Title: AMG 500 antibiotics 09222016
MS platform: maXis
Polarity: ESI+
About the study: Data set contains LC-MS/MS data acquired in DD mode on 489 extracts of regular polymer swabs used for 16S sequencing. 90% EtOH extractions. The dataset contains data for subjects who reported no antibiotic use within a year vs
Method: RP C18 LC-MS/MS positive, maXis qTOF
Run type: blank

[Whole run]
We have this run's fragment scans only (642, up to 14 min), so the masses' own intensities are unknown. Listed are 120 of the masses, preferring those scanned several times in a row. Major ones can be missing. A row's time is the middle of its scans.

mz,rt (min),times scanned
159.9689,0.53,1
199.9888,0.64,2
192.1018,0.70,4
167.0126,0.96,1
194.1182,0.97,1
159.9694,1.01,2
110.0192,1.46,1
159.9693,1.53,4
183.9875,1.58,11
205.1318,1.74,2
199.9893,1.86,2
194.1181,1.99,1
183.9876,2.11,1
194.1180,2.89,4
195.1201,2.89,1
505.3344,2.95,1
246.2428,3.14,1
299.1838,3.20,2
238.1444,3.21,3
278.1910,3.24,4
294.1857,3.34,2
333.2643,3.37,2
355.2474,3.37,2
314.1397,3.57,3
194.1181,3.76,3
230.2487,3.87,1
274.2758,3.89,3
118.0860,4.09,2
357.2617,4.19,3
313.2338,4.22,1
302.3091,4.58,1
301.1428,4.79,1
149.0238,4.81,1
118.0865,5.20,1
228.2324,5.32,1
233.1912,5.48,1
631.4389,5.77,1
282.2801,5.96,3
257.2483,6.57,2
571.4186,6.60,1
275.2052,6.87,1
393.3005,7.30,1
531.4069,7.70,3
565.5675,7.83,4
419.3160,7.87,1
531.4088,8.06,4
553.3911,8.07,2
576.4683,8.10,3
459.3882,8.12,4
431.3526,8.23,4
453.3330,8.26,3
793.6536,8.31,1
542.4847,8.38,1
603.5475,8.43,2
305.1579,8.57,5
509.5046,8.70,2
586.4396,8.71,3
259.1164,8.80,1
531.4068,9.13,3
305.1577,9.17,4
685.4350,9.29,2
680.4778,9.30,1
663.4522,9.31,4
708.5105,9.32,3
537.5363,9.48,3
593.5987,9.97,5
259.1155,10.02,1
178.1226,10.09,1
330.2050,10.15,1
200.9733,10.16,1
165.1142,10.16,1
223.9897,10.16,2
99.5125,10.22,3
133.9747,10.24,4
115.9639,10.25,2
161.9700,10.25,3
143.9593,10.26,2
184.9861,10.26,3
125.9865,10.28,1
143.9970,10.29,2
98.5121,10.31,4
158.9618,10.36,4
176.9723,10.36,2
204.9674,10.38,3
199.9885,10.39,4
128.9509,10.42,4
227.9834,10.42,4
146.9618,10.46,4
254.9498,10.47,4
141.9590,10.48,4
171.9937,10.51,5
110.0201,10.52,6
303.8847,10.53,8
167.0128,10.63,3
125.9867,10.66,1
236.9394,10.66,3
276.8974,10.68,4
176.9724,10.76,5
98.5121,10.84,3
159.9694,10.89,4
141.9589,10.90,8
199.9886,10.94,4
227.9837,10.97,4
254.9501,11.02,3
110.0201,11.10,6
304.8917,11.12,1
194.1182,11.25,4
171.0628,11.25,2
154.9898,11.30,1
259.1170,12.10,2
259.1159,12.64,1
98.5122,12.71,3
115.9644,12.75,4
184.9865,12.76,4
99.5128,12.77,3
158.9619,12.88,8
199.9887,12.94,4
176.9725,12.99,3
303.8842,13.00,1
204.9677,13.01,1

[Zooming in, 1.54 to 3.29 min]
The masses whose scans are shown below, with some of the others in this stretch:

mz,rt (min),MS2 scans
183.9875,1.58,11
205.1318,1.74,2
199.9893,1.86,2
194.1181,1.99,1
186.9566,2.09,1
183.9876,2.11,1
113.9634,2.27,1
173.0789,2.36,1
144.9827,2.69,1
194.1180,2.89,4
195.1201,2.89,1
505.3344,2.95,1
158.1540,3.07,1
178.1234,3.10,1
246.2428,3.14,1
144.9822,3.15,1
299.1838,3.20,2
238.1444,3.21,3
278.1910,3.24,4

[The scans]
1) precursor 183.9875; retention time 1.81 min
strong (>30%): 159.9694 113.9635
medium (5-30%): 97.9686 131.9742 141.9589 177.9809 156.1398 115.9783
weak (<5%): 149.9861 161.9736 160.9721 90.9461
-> Reads as inorganic or metal-containing ion.

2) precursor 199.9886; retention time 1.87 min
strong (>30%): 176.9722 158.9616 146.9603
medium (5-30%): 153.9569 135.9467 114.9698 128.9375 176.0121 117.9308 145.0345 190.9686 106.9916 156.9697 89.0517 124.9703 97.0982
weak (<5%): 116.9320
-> Reads as inorganic or metal-containing ion.

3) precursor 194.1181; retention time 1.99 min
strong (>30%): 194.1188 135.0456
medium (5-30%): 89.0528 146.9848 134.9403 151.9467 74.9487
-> Ion formula C11H16NO2+; adduct and structure open. A better scan would help confirm this.

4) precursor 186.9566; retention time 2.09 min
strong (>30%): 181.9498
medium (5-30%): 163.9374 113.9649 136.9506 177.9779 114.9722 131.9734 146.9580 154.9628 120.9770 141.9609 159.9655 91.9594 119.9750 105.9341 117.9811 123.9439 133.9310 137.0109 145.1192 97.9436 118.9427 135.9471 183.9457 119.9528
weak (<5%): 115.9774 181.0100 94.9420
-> Reads as inorganic or metal-containing ion.

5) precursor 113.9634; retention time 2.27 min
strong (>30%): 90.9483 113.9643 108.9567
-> Reads as iron adduct ion (FeC2H4NO+). A better scan would help confirm this.

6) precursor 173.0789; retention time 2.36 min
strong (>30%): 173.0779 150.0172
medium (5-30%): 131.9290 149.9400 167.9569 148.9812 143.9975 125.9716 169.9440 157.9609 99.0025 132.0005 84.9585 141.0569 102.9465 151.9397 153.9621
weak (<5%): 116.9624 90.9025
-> Tentative composition C6H14NaO4+. Another ion of the same compound would help confirm this. Some main peaks are unassigned, so the spectrum may be mixed.

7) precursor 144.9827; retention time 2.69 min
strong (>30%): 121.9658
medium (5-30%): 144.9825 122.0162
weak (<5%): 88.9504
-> Tentative composition C5H2N2NaS+. Some main peaks are unassigned, so the spectrum may be mixed.

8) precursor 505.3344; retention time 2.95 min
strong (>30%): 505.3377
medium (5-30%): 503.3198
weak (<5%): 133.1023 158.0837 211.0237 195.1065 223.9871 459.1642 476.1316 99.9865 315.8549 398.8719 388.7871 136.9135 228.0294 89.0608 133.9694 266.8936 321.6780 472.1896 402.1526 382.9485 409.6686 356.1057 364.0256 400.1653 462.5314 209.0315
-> Tentative composition C24H50NaO9+. Another ion of the same compound would help confirm this.

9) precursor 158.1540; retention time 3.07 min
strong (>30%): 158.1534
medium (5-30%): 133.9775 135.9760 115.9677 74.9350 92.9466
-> Tentative composition C9H20NO+.

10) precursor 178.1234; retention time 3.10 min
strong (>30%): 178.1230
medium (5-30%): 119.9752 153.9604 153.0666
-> Tentative composition C11H16NO+. A better scan would help confirm this.

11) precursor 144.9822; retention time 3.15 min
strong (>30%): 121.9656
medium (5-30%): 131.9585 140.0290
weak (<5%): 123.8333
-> Tentative composition C2H7ClO3P+. Some main peaks are unassigned, so the spectrum may be mixed.

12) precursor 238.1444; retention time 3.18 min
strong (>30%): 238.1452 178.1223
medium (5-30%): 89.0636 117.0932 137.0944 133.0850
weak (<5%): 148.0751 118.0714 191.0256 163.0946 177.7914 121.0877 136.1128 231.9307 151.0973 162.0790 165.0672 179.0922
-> C13H20NO3+; most likely C13H19NO3 as [M+H]+. No structure assigned. A better scan would help confirm this.
Fragment ions:
  238.1452 = precursor
  178.1223 = C11H16NO+ (C2H4O2 lost)
  148.0751 = C9H10NO+ (C4H10O2 lost)
  136.1128 = C9H14N+

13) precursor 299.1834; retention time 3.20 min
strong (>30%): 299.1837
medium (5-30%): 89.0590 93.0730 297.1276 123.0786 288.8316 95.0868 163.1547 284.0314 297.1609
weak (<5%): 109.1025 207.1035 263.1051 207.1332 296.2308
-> Tentative composition C16H27O5+. A better scan would help confirm this.

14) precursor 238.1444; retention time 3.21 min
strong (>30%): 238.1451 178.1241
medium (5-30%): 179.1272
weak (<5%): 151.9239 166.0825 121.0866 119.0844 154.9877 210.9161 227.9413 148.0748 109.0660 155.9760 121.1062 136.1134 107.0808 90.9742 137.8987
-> Ion formula C13H20NO3+; adduct and structure open. A better scan would help confirm this.

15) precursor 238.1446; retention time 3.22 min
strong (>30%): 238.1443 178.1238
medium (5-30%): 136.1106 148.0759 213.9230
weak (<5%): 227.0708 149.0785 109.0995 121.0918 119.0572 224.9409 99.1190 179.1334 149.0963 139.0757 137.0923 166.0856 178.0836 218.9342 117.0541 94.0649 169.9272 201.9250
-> Ion formula C13H20NO3+; adduct and structure open. A better scan would help confirm this.

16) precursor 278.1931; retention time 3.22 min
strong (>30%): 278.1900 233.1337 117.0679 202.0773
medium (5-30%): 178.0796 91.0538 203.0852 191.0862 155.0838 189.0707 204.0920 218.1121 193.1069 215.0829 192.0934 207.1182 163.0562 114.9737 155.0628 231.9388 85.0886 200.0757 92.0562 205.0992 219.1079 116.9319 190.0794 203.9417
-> Formula: undetermined. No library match.

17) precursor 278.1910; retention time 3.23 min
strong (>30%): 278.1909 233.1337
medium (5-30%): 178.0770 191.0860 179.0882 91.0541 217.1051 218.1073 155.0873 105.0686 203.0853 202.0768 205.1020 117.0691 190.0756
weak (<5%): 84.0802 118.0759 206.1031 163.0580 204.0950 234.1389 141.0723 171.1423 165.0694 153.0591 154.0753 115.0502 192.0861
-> Ion formula C20H24N+; adduct and structure open. A better scan would help confirm this.
Fragment ions:
  278.1909 = precursor
  233.1337 = C18H17+ (C2H7N lost)
  205.1020 = C16H13+ (C4H11N lost)
  191.0860 = C15H11+ (C5H13N lost)
  178.0770 = C14H10+•
  165.0694 = C13H9+
  117.0691 = C9H9+
  91.0541 = C7H7+
  84.0802 = C5H10N+

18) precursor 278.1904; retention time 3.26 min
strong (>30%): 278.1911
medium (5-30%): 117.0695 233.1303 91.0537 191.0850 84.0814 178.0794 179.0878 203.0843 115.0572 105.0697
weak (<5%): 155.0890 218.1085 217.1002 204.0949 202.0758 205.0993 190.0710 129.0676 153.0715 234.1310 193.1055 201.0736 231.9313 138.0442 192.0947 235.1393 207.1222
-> Ion formula C20H24N+; adduct and structure open. A better scan would help confirm this.

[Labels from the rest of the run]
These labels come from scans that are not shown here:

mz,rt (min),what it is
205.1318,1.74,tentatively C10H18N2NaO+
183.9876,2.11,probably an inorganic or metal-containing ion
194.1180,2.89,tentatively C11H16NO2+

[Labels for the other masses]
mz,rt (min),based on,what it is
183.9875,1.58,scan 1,probably an inorganic or metal-containing ion
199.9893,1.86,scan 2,probably an inorganic or metal-containing ion
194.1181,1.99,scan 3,probably C11H16NO2+
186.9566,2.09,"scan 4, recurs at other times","probably an inorganic or metal-containing ion (perhaps background, or a peak's tail)"
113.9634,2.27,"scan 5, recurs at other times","probably an iron adduct ion (perhaps background, or a peak's tail)"
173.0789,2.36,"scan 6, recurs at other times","tentatively C6H14NaO4+ (the spectrum may be mixed) (perhaps background, or a peak's tail)"
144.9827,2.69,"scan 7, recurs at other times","tentatively C5H2N2NaS+ (the spectrum may be mixed) (perhaps background, or a peak's tail)"
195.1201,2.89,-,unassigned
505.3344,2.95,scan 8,tentatively C24H50NaO9+
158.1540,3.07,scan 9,tentatively C9H20NO+
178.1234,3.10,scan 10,tentatively C11H16NO+
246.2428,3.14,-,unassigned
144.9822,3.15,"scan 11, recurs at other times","tentatively C2H7ClO3P+ (the spectrum may be mixed) (perhaps background, or a peak's tail)"
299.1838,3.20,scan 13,tentatively C16H27O5+
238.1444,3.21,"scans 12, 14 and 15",probably C13H19NO3 [M+H]+
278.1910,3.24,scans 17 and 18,probably C20H24N+